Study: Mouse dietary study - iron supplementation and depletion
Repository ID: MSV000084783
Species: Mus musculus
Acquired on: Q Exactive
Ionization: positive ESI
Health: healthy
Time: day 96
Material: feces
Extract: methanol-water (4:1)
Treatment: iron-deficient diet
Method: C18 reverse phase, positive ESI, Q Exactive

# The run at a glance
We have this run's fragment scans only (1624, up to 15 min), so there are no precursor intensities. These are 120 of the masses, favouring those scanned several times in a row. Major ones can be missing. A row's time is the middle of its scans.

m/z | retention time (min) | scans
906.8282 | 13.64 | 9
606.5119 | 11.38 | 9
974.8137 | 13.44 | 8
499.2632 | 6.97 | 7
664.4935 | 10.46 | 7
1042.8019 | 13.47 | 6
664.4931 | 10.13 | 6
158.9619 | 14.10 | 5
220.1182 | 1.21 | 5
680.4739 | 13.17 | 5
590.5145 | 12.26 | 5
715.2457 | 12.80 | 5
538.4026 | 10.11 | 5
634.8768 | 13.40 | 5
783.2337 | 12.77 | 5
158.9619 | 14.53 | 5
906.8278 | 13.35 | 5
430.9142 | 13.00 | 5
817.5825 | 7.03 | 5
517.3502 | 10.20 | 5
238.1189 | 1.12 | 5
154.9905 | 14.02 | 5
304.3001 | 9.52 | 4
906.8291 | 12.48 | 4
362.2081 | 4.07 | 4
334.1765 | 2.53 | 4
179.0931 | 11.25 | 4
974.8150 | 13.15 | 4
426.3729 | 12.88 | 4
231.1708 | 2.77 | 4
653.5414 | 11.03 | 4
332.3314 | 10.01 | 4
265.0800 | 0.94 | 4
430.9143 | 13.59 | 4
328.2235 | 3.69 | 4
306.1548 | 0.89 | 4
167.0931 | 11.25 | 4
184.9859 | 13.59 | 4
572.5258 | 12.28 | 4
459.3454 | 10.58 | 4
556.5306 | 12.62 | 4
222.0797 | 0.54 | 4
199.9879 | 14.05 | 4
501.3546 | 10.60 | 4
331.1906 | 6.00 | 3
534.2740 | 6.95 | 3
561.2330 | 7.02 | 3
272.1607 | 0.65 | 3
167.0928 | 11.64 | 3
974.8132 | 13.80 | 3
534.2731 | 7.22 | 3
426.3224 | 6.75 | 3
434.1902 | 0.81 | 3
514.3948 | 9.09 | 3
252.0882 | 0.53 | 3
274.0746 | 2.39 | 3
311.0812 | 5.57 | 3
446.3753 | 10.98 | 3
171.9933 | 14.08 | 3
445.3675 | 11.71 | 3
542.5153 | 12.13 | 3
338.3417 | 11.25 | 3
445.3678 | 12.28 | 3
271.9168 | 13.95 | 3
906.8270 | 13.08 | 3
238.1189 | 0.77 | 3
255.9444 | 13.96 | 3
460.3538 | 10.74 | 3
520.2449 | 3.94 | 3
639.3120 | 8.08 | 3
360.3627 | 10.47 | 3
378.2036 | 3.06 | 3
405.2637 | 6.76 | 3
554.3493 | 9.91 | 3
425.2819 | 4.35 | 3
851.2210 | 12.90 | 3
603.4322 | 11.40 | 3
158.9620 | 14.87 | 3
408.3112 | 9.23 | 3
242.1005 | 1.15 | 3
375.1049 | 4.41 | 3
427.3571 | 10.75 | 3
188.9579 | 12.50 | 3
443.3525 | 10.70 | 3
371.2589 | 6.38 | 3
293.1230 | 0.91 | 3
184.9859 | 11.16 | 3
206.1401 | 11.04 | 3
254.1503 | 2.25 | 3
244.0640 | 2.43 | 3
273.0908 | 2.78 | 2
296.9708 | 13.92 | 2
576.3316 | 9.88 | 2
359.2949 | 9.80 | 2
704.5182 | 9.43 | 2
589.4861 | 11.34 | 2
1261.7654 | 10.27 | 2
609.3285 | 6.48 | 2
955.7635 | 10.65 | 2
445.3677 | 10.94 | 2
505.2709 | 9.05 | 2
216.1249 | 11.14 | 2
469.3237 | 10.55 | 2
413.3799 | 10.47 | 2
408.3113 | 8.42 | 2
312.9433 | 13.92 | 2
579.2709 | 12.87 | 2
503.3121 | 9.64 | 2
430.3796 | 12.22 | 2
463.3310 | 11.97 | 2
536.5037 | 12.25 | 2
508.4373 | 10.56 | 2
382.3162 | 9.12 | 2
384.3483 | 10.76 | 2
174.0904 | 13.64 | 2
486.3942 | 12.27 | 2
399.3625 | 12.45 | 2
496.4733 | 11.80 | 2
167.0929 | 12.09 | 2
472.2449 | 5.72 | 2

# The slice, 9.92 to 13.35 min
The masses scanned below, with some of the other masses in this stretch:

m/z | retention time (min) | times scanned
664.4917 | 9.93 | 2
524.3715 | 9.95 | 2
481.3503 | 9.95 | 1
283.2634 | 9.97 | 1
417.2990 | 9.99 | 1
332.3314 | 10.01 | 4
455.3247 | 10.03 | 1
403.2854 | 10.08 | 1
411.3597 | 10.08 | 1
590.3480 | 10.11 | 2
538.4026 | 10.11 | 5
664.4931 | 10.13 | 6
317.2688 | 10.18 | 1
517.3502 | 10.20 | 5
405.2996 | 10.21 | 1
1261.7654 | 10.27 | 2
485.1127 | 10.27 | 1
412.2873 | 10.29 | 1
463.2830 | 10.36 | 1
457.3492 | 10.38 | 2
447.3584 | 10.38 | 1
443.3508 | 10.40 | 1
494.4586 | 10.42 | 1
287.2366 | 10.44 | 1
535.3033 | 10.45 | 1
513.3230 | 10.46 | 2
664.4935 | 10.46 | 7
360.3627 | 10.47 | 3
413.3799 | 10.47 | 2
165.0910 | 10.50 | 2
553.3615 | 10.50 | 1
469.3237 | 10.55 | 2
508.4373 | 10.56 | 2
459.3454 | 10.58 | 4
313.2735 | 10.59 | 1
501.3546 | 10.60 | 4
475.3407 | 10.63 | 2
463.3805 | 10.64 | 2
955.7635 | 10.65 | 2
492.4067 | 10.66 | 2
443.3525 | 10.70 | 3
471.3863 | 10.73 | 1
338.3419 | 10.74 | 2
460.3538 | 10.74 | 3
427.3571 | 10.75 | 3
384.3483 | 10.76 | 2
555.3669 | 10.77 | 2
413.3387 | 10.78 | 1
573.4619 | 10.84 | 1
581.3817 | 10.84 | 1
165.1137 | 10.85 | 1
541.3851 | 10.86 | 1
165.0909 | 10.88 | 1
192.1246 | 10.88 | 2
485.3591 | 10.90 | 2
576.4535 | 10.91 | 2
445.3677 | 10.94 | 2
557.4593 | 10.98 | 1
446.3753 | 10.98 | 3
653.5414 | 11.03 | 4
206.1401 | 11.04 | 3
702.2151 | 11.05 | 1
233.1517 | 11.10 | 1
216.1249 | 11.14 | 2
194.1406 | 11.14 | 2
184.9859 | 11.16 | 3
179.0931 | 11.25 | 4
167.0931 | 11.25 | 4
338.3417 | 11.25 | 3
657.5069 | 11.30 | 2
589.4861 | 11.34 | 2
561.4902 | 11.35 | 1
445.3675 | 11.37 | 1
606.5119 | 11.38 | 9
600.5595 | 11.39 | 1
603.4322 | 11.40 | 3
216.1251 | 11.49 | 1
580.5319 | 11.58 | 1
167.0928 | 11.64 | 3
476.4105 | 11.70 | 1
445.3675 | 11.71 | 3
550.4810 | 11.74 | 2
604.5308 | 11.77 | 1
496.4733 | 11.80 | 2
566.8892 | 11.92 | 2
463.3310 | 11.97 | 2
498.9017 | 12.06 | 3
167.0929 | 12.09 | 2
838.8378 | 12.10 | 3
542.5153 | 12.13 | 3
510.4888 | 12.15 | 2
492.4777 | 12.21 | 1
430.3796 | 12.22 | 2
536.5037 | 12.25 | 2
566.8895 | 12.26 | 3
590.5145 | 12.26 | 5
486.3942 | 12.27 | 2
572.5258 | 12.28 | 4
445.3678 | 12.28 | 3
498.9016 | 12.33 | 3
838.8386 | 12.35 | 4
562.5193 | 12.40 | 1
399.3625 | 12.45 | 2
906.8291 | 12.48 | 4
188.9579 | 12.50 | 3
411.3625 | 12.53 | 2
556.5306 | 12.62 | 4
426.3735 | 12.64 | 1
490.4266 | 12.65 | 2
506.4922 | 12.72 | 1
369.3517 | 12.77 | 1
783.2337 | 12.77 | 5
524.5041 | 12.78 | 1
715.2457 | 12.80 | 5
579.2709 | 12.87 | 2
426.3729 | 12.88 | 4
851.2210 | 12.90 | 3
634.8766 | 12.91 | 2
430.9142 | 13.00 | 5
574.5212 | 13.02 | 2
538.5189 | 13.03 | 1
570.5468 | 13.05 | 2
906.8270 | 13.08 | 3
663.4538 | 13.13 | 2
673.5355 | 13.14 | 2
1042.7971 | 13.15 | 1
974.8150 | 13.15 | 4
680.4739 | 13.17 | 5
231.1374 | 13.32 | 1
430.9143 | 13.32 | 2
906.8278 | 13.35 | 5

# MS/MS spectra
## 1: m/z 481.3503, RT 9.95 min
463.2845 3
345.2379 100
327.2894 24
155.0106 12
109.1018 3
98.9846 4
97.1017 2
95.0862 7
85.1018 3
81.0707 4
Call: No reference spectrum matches. Formula: undetermined. Fragments with one fitting formula: 95.0862 C7H11+.

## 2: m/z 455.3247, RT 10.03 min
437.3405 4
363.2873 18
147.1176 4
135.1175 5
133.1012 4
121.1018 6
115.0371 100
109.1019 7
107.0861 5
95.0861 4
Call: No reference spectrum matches. Formula: undetermined. Fragments with one fitting formula: 121.1018 C9H13+, 109.1019 C8H13+.

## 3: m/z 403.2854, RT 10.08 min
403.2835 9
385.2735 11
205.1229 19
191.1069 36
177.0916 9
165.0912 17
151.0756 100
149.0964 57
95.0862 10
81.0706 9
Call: Composition C25H39O4+; not identified further. (p = 1.00). Class: Prenol lipids.
Fragment ions: 81.0706 = C6H9+ | 95.0862 = C7H11+ | 149.0964 = C10H13O+ | 151.0756 = C9H11O2+ | 165.0912 = C10H13O2+ | 177.0916 = C11H13O2+ | 191.1069 = C12H15O2+ | 205.1229 = C13H17O2+ | 385.2735 = C25H37O3+ loss of H2O | 403.2835 = C25H39O4+ precursor

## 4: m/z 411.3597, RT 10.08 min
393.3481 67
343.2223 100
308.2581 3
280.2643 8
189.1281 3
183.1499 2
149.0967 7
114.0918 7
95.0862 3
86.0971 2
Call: Composition C24H47N2O3+; not identified further. Much of the strong signal is not assigned to this ion.

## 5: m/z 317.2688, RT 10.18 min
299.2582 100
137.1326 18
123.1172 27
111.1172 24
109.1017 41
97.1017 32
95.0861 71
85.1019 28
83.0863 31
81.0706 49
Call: Lipid MG 15:0 (C18H36O4, [M+H]+); chains and positions are not fixed. (p = 0.97).
Fragment ions: 81.0706 = C6H9+ | 83.0863 = C6H11+ | 85.1019 = C6H13+ | 95.0861 = C7H11+ | 97.1017 = C7H13+ | 109.1017 = C8H13+ | 111.1172 = C8H15+ | 123.1172 = C9H15+ | 137.1326 = C10H17+ | 299.2582 = C18H35O3+ loss of H2O

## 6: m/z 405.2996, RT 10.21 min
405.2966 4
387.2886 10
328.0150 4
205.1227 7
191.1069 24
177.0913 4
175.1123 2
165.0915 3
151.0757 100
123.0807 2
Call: Composition C25H41O4+; not identified further. (p = 1.00).
Fragment ions: 151.0757 = C9H11O2+ | 177.0913 = C11H13O2+ | 191.1069 = C12H15O2+ | 205.1227 = C13H17O2+ | 405.2966 = C25H41O4+ precursor

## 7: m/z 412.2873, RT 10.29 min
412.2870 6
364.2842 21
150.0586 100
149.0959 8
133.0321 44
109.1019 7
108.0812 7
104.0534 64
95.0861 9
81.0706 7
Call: Tentatively the lipid FA 18:2 amide of methionine (C23H41NO3S, [M+H]+). (p = 0.59).
Fragment ions: 81.0706 = C6H9+ | 95.0861 = C7H11+ | 104.0534 = C4H10NS+ | 108.0812 = C7H10N+ | 109.1019 = C8H13+ | 133.0321 = C5H9O2S+ | 149.0959 = C10H13O+ | 150.0586 = C5H12NO2S+ | 364.2842 = C22H38NO3+ loss of CH4S | 412.2870 = C23H42NO3S+ precursor

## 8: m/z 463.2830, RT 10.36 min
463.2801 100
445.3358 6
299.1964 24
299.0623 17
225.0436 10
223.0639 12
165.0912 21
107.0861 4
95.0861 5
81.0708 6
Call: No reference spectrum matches. Formula: undetermined. Fragments with one fitting formula: 107.0861 C8H11+, 95.0861 C7H11+, 81.0708 C6H9+.

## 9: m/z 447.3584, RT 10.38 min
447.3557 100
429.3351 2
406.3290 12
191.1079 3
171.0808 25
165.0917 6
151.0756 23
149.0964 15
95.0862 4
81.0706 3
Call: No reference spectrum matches. Formula: undetermined. Fragments with one fitting formula: 149.0964 C10H13O+, 95.0862 C7H11+, 81.0706 C6H9+.

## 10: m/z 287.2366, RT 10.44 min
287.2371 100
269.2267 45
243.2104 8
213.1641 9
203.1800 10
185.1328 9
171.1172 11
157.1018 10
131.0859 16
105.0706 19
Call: Composition C20H31O+; not identified further. (p = 1.00).
Fragment ions: 105.0706 = C8H9+ | 131.0859 = C10H11+ | 157.1018 = C12H13+ | 171.1172 = C13H15+ | 185.1328 = C14H17+ | 203.1800 = C15H23+ loss of C5H8O | 213.1641 = C16H21+ loss of C4H10O | 243.2104 = C18H27+ loss of C2H4O | 269.2267 = C20H29+ loss of H2O | 287.2371 = C20H31O+ precursor

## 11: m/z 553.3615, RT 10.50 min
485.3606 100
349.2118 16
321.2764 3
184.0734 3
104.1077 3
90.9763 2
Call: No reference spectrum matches. Candidate ion formulas, none certain: C26H54N2O8P+, score 0.29.

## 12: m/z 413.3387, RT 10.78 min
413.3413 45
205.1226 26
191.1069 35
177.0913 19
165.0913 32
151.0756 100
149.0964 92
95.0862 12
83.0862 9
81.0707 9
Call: Formula only (level 4): C23H44N2O4, [M+H]+.
Fragment ions: 81.0707 = C6H9+ | 83.0862 = C6H11+ | 95.0862 = C7H11+ | 149.0964 = C10H13O+ | 151.0756 = C9H11O2+ | 165.0913 = C10H13O2+ | 177.0913 = C11H13O2+ | 191.1069 = C12H15O2+ | 205.1226 = C13H17O2+ | 413.3413 = C23H45N2O4+ precursor

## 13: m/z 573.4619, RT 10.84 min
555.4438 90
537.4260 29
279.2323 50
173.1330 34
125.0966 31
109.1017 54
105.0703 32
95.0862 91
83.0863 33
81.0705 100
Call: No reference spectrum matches. Formula: undetermined. Fragments with one fitting formula: 173.1330 C13H17+, 125.0966 C8H13O+, 109.1017 C8H13+, 105.0703 C8H9+, 95.0862 C7H11+, 83.0863 C6H11+, 81.0705 C6H9+.

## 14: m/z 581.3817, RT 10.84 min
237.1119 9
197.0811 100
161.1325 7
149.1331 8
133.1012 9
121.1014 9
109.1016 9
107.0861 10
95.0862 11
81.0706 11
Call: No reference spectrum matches. Candidate ion formulas, none certain: C29H58O9P+, score 0.45; C31H53N2O8+, score 0.10. Fragments with one fitting formula: 161.1325 C12H17+, 149.1331 C11H17+, 133.1012 C10H13+, 121.1014 C9H13+, 109.1016 C8H13+, 107.0861 C8H11+, 95.0862 C7H11+, 81.0706 C6H9+.

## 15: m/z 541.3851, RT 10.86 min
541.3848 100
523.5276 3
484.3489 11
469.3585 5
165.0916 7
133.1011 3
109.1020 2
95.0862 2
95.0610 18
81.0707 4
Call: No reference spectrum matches. Formula: undetermined. Fragments with one fitting formula: 133.1011 C10H13+, 109.1020 C8H13+, 95.0862 C7H11+, 95.0610 C5H7N2+, 81.0707 C6H9+.

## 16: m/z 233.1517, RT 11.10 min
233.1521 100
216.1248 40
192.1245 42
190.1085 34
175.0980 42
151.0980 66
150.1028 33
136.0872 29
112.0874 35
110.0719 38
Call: Best ion formula, uncertain: C11H17N6+. Another ion of the same compound would help confirm this. (p = 0.57).
Fragment ions: 110.0719 = C5H8N3+ | 112.0874 = C5H10N3+ | 136.0872 = C7H10N3+ loss of C4H7N3 | 150.1028 = C8H12N3+ loss of C3H5N3 | 151.0980 = C7H11N4+ loss of C4H6N2 | 175.0980 = C9H11N4+ loss of C2H6N2 | 190.1085 = C9H12N5+ loss of C2H5N | 192.1245 = C9H14N5+ loss of C2H3N | 216.1248 = C11H14N5+ loss of NH3 | 233.1521 = C11H17N6+ precursor

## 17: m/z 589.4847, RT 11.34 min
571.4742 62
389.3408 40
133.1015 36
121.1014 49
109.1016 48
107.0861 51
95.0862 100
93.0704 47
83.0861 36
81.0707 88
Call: Best ion formula, uncertain: C37H65O5+. Another ion of the same compound would help confirm this. (p = 0.69).
Fragment ions: 81.0707 = C6H9+ | 83.0861 = C6H11+ | 93.0704 = C7H9+ | 95.0862 = C7H11+ | 107.0861 = C8H11+ | 109.1016 = C8H13+ | 121.1014 = C9H13+ | 133.1015 = C10H13+ | 389.3408 = C26H45O2+ | 571.4742 = C37H63O4+ loss of H2O

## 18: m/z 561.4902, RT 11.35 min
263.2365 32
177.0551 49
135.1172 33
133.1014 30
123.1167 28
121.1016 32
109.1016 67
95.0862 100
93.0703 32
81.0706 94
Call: Composition C36H65O4+; not identified further. (p = 1.00). Class: Fatty Acyls.
Fragment ions: 81.0706 = C6H9+ | 93.0703 = C7H9+ | 95.0862 = C7H11+ | 109.1016 = C8H13+ | 121.1016 = C9H13+ | 123.1167 = C9H15+ | 133.1014 = C10H13+ | 135.1172 = C10H15+ | 177.0551 = C10H9O3+

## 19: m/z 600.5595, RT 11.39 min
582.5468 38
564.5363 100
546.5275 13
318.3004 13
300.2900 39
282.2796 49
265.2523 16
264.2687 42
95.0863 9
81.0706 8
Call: C36H74NO5+; most likely C36H73NO5 as [M+H]+. No structure assigned. (p = 0.96).
Fragment ions: 81.0706 = C6H9+ | 95.0863 = C7H11+ | 264.2687 = C18H34N+ | 265.2523 = C18H33O+ | 282.2796 = C18H36NO+ | 300.2900 = C18H38NO2+ | 318.3004 = C18H40NO3+ | 546.5275 = C36H68NO2+ loss of 3 H2O | 564.5363 = C36H70NO3+ loss of 2 H2O | 582.5468 = C36H72NO4+ loss of H2O

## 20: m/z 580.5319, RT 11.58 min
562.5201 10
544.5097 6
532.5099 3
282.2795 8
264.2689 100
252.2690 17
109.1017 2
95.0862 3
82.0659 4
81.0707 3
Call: C36H70NO4+; most likely C36H69NO4 as [M+H]+. No structure assigned. (p = 0.98). Class: Fatty Acyls.
Fragment ions: 252.2690 = C17H34N+ | 264.2689 = C18H34N+ | 282.2795 = C18H36NO+ | 544.5097 = C36H66NO2+ loss of 2 H2O | 562.5201 = C36H68NO3+ loss of H2O

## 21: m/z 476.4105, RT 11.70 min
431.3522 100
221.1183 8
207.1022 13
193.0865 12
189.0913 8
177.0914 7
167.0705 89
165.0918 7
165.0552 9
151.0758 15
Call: Formula only (level 4): C30H53NO3, [M+H]+.
Fragment ions: 151.0758 = C9H11O2+ | 165.0552 = C9H9O3+ | 165.0918 = C10H13O2+ | 167.0705 = C9H11O3+ | 177.0914 = C11H13O2+ | 189.0913 = C12H13O2+ | 193.0865 = C11H13O3+ | 207.1022 = C12H15O3+ | 221.1183 = C13H17O3+ | 431.3522 = C28H47O3+ loss of C2H7N

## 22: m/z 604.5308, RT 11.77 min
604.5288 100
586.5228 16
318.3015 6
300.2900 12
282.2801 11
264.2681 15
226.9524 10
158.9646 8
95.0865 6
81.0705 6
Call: Tentatively the lipid Cer 38:4;O3 (C38H69NO4, [M+H]+). (p = 0.60).
Fragment ions: 81.0705 = C6H9+ | 95.0865 = C7H11+ | 282.2801 = C18H36NO+ | 300.2900 = C18H38NO2+ | 318.3015 = C18H40NO3+ | 586.5228 = C38H68NO3+ loss of H2O | 604.5288 = C38H70NO4+ precursor

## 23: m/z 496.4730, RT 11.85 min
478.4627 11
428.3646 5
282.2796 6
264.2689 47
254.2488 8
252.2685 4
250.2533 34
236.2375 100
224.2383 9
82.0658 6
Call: Lipid: Cer 31:1;O2 (C31H61NO3, [M+H]+).
Fragment ions: 82.0658 = C5H8N+ | 224.2383 = C15H30N+ | 236.2375 = C16H30N+ | 250.2533 = C17H32N+ | 252.2685 = C17H34N+ | 254.2488 = C16H32NO+ | 264.2689 = C18H34N+ | 282.2796 = C18H36NO+ | 478.4627 = C31H60NO2+ loss of H2O

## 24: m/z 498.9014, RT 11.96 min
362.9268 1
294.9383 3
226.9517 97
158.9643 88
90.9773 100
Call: Reads as salt cluster ion. (p = 0.96)

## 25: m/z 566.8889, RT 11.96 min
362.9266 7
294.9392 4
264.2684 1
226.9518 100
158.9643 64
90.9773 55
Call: Reads as salt cluster ion. (p = 0.80)

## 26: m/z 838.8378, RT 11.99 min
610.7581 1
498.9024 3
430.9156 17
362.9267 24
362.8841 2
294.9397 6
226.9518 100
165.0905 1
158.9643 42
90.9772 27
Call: Reads as salt cluster ion. A better scan would help confirm this. (p = 0.88)

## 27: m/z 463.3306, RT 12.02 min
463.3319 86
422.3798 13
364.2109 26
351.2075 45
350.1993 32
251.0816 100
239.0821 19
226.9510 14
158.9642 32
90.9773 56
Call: Best ion formula, uncertain: C30H43N2O2+. A better scan would help confirm this. (p = 0.73).
Possible structures for C30H42N2O2 [M+H]+ (probability): 1,4-bis(octylamino)anthracene-9,10-dione, CCCCCCCCNc1ccc(NCCCCCCCC)c2c1C(=O)c1ccccc1C2=O (0.16) | 1,4-bis(2-ethylhexylamino)anthracene-9,10-dione, CCCCC(CC)CNc1ccc(NCC(CC)CCCC)c2c1C(=O)c1ccccc1C2=O (0.16) | none of these (0.68)
Fragment ions: 239.0821 = C14H11N2O2+ | 251.0816 = C15H11N2O2+ | 350.1993 = C22H26N2O2+• | 351.2075 = C22H27N2O2+ | 463.3319 = C30H43N2O2+ precursor

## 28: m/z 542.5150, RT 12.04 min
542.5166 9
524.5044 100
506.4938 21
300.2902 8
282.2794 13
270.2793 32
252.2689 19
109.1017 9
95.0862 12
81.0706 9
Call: C33H68NO4+; most likely C33H67NO4 as [M+H]+. No structure assigned. (p = 0.97). Class: Sphingolipids.
Fragment ions: 81.0706 = C6H9+ | 95.0862 = C7H11+ | 109.1017 = C8H13+ | 252.2689 = C17H34N+ | 270.2793 = C17H36NO+ | 282.2794 = C18H36NO+ | 300.2902 = C18H38NO2+ | 506.4938 = C33H64NO2+ loss of 2 H2O | 524.5044 = C33H66NO3+ loss of H2O | 542.5166 = C33H68NO4+ precursor

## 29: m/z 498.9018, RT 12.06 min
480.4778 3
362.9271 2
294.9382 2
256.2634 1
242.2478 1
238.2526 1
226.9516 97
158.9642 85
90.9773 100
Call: Reads as salt cluster ion. (p = 0.96)

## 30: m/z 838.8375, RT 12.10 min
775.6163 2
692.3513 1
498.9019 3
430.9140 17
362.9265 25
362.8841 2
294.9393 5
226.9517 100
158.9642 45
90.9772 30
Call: Reads as salt cluster ion. A better scan would help confirm this. (p = 0.88)

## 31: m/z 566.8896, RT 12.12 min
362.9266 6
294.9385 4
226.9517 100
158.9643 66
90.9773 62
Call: Reads as salt cluster ion. (p = 0.80)

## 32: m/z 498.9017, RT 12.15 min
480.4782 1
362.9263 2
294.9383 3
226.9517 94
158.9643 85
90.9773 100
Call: Reads as salt cluster ion. (p = 0.96)

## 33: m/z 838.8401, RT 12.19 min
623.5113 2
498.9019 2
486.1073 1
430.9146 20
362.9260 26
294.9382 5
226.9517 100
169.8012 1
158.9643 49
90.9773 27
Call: Reads as salt cluster ion. A better scan would help confirm this. (p = 0.88)

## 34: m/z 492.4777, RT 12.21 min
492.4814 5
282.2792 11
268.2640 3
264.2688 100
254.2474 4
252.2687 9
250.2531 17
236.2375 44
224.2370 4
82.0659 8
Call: ceramide; Cer 32:1;O2; C32H63NO3; [M+H-H2O]+.
Fragment ions: 82.0659 = C5H8N+ | 236.2375 = C16H30N+ | 250.2531 = C17H32N+ | 252.2687 = C17H34N+ | 264.2688 = C18H34N+ | 282.2792 = C18H36NO+ | 492.4814 = C32H62NO2+ precursor

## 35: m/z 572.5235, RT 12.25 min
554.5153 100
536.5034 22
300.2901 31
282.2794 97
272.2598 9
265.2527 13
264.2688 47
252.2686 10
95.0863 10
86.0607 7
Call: Tentatively the lipid Cer 34:0;O4 (C34H69NO5, [M+H]+). (p = 0.57).
Fragment ions: 86.0607 = C4H8NO+ | 95.0863 = C7H11+ | 252.2686 = C17H34N+ | 264.2688 = C18H34N+ | 265.2527 = C18H33O+ | 272.2598 = C16H34NO2+ | 282.2794 = C18H36NO+ | 300.2901 = C18H38NO2+ | 536.5034 = C34H66NO3+ loss of 2 H2O | 554.5153 = C34H68NO4+ loss of H2O

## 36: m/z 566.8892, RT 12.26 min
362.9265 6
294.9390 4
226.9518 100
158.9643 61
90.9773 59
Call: Reads as salt cluster ion. (p = 0.80)

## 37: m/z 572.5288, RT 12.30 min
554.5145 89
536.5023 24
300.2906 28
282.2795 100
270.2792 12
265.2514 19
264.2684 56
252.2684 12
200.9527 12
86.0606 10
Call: Tentatively the lipid Cer 34:0;O4 (C34H69NO5, [M+H]+). (p = 0.57).
Fragment ions: 86.0606 = C4H8NO+ | 252.2684 = C17H34N+ | 264.2684 = C18H34N+ | 270.2792 = C17H36NO+ | 282.2795 = C18H36NO+ | 300.2906 = C18H38NO2+ | 554.5145 = C34H68NO4+ loss of H2O

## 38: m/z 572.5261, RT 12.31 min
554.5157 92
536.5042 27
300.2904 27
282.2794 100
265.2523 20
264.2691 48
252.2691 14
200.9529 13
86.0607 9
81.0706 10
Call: Tentatively the lipid Cer 34:0;O4 (C34H69NO5, [M+H]+). (p = 0.57).
Fragment ions: 81.0706 = C6H9+ | 86.0607 = C4H8NO+ | 252.2691 = C17H34N+ | 264.2691 = C18H34N+ | 265.2523 = C18H33O+ | 282.2794 = C18H36NO+ | 300.2904 = C18H38NO2+ | 536.5042 = C34H66NO3+ loss of 2 H2O | 554.5157 = C34H68NO4+ loss of H2O

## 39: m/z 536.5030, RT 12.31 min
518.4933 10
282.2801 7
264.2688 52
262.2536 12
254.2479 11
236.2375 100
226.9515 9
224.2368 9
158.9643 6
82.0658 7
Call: Appears at about the same time as scan 35, and together they fit one molecule, C34H69NO5, as [M+H]+ there and [M+H-2H2O]+ here. Going by this scan only: [M+H]+ of Cer 34:2;O2, C34H65NO3 (rule-based lipid annotation).
Fragment ions: 82.0658 = C5H8N+ | 236.2375 = C16H30N+ | 254.2479 = C16H32NO+ | 262.2536 = C18H32N+ | 264.2688 = C18H34N+ | 282.2801 = C18H36NO+ | 518.4933 = C34H64NO2+ loss of H2O

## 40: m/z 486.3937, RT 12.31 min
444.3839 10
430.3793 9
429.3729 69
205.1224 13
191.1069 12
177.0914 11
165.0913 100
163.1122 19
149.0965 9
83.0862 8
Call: C31H52NO3+; most likely C31H51NO3 as [M+H]+. No structure assigned. (p = 0.83).
Possible structures for C31H51NO3 [M+H]+ (probability): Cc1c(C)c2c(c(C)c1OC(=O)CN)C=CC(C)(CCCC(C)CCCC(C)CCCC(C)C)O2 (in silico) (0.13) | CNC(=O)Oc1c(C)c(C)c2c(c1C)C=CC(C)(CCCC(C)CCCC(C)CCCC(C)C)O2 (in silico) (0.04) | none of these (0.83)
Fragment ions: 83.0862 = C6H11+ | 149.0965 = C10H13O+ | 163.1122 = C11H15O+ | 165.0913 = C10H13O2+ | 177.0914 = C11H13O2+ | 191.1069 = C12H15O2+ | 205.1224 = C13H17O2+ | 429.3729 = C29H49O2+ loss of C2H3NO | 444.3839 = C29H50NO2+ loss of C2H2O

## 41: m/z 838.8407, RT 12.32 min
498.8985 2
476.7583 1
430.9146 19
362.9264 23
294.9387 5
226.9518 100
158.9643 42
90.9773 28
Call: Reads as salt cluster ion. A better scan would help confirm this. (p = 0.83)

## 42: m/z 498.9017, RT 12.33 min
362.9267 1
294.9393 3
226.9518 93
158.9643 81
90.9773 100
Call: Reads as salt cluster ion. (p = 0.96)

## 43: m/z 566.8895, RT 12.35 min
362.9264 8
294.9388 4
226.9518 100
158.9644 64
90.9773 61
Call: Reads as salt cluster ion. (p = 0.80)

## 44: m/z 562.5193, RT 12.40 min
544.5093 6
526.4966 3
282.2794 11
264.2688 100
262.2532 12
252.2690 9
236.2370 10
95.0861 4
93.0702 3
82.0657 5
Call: Level 3: Cer 18:1;O2/18:2 | C36H67NO3 | [M+H]+. Double-bond positions are not determined.
Fragment ions: 82.0657 = C5H8N+ | 236.2370 = C16H30N+ | 252.2690 = C17H34N+ | 262.2532 = C18H32N+ | 264.2688 = C18H34N+ | 282.2794 = C18H36NO+ | 544.5093 = C36H66NO2+ loss of H2O

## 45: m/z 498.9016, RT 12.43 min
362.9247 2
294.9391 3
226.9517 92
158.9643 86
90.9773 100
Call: Reads as salt cluster ion. (p = 0.96)

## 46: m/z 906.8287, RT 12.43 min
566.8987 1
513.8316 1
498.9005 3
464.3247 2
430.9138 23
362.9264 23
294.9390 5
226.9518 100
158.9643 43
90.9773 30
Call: Reads as salt cluster ion. A better scan would help confirm this. (p = 0.87)

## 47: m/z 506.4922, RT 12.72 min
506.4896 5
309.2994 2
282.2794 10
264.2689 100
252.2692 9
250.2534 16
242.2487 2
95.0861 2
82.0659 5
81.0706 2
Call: Cer 18:1;O2/15:0, C33H65NO3, [M+H-H2O]+; ceramide by its class-specific fragments.
Fragment ions: 82.0659 = C5H8N+ | 250.2534 = C17H32N+ | 252.2692 = C17H34N+ | 264.2689 = C18H34N+ | 282.2794 = C18H36NO+ | 506.4896 = C33H64NO2+ precursor

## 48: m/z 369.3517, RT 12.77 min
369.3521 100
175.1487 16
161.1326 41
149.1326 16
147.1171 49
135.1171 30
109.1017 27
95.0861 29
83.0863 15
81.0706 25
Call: Composition C27H45+; not identified further. (p = 1.00). Class: Steroids and steroid derivatives.
Fragment ions: 81.0706 = C6H9+ | 83.0863 = C6H11+ | 95.0861 = C7H11+ | 109.1017 = C8H13+ | 135.1171 = C10H15+ | 147.1171 = C11H15+ | 149.1326 = C11H17+ | 161.1326 = C12H17+ | 175.1487 = C13H19+ | 369.3521 = C27H45+ precursor

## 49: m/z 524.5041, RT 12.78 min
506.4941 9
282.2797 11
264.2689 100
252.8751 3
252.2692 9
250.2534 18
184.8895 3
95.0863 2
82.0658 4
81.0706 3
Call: Comes out with scan 47, and together they fit one molecule, C33H65NO3, as [M+H-H2O]+ there and [M+H]+ here. Level 3: Cer 18:1;O2/15:0 | C33H65NO3 | [M+H]+.
Fragment ions: 250.2534 = C17H32N+ | 252.2692 = C17H34N+ | 264.2689 = C18H34N+ | 282.2797 = C18H36NO+ | 506.4941 = C33H64NO2+ loss of H2O

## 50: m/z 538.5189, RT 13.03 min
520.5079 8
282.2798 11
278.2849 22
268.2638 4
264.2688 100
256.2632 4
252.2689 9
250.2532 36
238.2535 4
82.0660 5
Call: Level 3: Cer 34:1;O2 | C34H67NO3 | [M+H]+.
Fragment ions: 82.0660 = C5H8N+ | 250.2532 = C17H32N+ | 252.2689 = C17H34N+ | 264.2688 = C18H34N+ | 268.2638 = C17H34NO+ | 278.2849 = C19H36N+ | 282.2798 = C18H36NO+

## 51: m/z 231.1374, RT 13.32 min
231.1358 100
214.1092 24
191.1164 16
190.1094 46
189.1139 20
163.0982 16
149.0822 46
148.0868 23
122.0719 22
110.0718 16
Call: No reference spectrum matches. Formula: undetermined. Fragments with one fitting formula: 163.0982 C8H11N4+, 110.0718 C5H8N3+.

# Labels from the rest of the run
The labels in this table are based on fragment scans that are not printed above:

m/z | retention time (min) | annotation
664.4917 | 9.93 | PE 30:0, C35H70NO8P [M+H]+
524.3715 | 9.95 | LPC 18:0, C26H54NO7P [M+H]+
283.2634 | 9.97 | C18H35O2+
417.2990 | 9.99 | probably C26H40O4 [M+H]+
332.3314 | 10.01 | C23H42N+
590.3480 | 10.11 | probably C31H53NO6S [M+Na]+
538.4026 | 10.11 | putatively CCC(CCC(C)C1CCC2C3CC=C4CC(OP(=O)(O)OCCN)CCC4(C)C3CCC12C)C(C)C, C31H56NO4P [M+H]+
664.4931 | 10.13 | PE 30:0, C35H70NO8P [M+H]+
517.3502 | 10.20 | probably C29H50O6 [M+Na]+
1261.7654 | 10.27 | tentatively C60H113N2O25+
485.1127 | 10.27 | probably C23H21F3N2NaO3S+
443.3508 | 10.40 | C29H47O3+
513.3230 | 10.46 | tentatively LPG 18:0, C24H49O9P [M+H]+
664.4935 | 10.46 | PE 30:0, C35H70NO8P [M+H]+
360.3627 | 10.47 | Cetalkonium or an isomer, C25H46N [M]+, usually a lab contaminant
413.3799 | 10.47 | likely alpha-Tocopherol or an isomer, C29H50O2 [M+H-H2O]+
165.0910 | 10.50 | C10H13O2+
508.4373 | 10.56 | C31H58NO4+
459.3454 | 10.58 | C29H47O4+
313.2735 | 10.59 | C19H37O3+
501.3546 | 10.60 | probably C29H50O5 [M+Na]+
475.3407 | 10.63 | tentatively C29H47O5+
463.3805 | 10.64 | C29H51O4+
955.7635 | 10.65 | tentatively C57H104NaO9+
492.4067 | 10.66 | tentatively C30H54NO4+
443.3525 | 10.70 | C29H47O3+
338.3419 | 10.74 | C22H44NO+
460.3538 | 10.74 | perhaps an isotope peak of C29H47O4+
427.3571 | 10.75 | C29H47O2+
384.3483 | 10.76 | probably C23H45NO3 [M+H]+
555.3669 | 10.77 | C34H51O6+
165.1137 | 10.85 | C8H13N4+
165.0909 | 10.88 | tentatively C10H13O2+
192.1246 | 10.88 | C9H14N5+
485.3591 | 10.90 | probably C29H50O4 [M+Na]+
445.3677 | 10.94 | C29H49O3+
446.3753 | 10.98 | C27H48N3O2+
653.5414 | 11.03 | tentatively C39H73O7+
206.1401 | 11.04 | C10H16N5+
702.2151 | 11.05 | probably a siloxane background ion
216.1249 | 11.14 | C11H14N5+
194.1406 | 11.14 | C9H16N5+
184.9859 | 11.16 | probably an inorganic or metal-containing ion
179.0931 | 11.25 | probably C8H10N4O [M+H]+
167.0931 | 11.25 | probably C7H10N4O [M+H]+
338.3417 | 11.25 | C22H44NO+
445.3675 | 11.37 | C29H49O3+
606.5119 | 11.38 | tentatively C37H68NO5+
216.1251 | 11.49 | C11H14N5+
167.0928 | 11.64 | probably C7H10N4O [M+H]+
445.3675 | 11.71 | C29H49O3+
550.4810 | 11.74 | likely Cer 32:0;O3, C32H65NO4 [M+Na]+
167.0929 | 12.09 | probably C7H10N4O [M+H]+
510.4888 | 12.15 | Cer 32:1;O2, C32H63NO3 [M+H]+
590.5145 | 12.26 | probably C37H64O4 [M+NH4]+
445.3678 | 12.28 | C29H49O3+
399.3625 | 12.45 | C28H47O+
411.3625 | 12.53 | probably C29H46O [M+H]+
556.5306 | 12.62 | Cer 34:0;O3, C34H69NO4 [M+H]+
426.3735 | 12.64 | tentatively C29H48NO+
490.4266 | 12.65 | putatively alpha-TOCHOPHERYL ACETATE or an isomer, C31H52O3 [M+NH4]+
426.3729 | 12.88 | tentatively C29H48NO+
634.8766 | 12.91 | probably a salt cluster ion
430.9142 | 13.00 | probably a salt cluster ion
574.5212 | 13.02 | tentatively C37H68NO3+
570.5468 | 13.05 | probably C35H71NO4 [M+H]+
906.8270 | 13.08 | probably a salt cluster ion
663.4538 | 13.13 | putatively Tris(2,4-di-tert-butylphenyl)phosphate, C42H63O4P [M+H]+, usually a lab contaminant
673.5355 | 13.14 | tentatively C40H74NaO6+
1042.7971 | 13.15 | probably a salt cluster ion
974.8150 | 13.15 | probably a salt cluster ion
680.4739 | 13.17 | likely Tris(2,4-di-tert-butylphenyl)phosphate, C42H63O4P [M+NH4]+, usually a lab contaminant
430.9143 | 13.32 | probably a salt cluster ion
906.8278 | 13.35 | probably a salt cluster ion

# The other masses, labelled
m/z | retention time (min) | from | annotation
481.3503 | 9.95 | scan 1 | unknown
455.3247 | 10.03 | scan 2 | unknown
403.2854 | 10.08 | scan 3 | C25H39O4+
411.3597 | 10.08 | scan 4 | probably C24H47N2O3+ (the spectrum may be mixed)
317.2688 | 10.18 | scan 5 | MG 15:0, C18H36O4 [M+H]+
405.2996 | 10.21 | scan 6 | C25H41O4+
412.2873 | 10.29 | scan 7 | tentatively FA 18:2 amide of methionine, C23H41NO3S [M+H]+
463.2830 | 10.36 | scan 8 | unknown
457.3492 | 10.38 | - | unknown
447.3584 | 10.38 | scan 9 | unknown
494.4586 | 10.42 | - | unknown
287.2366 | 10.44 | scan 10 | C20H31O+
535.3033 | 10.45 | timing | probably [M+Na]+ of the molecule that gives 513.3230 (tentatively LPG 18:0)
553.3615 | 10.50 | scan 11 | unknown
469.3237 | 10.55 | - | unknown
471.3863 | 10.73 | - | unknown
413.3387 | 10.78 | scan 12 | probably C23H44N2O4 [M+H]+
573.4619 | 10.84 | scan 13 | unknown
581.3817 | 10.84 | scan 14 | unknown
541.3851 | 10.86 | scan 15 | unknown
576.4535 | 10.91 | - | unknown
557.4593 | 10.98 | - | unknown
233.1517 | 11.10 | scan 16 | tentatively C11H17N6+
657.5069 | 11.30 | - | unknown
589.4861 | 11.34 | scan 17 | tentatively C37H65O5+
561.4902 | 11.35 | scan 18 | C36H65O4+
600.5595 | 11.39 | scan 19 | probably C36H73NO5 [M+H]+
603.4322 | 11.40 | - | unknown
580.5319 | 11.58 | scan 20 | probably C36H69NO4 [M+H]+
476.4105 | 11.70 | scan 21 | probably C30H53NO3 [M+H]+
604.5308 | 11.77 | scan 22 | tentatively Cer 38:4;O3, C38H69NO4 [M+H]+
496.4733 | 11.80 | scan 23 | Cer 31:1;O2, C31H61NO3 [M+H]+
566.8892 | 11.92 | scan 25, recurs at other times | probably a salt cluster ion (perhaps background, or a peak's tail)
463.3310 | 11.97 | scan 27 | tentatively C30H43N2O2+
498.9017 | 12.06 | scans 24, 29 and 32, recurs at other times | probably a salt cluster ion (perhaps background, or a peak's tail)
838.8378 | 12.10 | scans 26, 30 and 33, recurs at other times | probably a salt cluster ion (perhaps background, or a peak's tail)
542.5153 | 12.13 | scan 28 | probably C33H67NO4 [M+H]+
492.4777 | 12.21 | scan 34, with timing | probably [M+H-H2O]+ of the molecule that gives 510.4888 (Cer 32:1;O2)
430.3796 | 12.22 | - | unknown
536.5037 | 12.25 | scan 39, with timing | Cer 34:2;O2, C34H65NO3 [M+H]+, though it may just be [M+H-2H2O]+ of the molecule that gives 572.5258 (tentatively Cer 34:0;O4)
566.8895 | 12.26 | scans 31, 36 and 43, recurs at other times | probably a salt cluster ion (perhaps background, or a peak's tail)
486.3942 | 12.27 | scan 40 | probably C31H51NO3 [M+H]+
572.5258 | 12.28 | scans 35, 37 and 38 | tentatively Cer 34:0;O4, C34H69NO5 [M+H]+
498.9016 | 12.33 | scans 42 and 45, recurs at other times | probably a salt cluster ion (perhaps background, or a peak's tail)
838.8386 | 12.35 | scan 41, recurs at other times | probably a salt cluster ion (perhaps background, or a peak's tail)
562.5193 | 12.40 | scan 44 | Cer 18:1;O2/18:2, C36H67NO3 [M+H]+
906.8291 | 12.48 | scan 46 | probably a salt cluster ion
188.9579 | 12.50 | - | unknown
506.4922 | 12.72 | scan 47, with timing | probably [M+H-H2O]+ of the molecule that gives 524.5041 (Cer 18:1;O2/15:0)
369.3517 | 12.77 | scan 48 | C27H45+
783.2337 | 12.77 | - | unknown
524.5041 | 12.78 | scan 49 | Cer 18:1;O2/15:0, C33H65NO3 [M+H]+
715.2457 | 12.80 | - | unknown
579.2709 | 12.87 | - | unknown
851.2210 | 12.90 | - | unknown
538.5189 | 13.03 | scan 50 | Cer 34:1;O2, C34H67NO3 [M+H]+
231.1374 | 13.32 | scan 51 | unknown

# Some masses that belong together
- At 10.46 min, 2 masses probably come from one molecule, tentatively LPG 18:0 (C24H49O9P): 513.3230 [M+H]+ and 535.3033 [M+Na]+.
- At 12.15 min, 2 masses probably come from one molecule, Cer 32:1;O2 (C32H63NO3): 510.4888 [M+H]+ and 492.4777 [M+H-H2O]+.
- At 12.78 min, 2 masses probably come from one molecule, Cer 18:1;O2/15:0 (C33H65NO3): 524.5041 [M+H]+ and 506.4922 [M+H-H2O]+.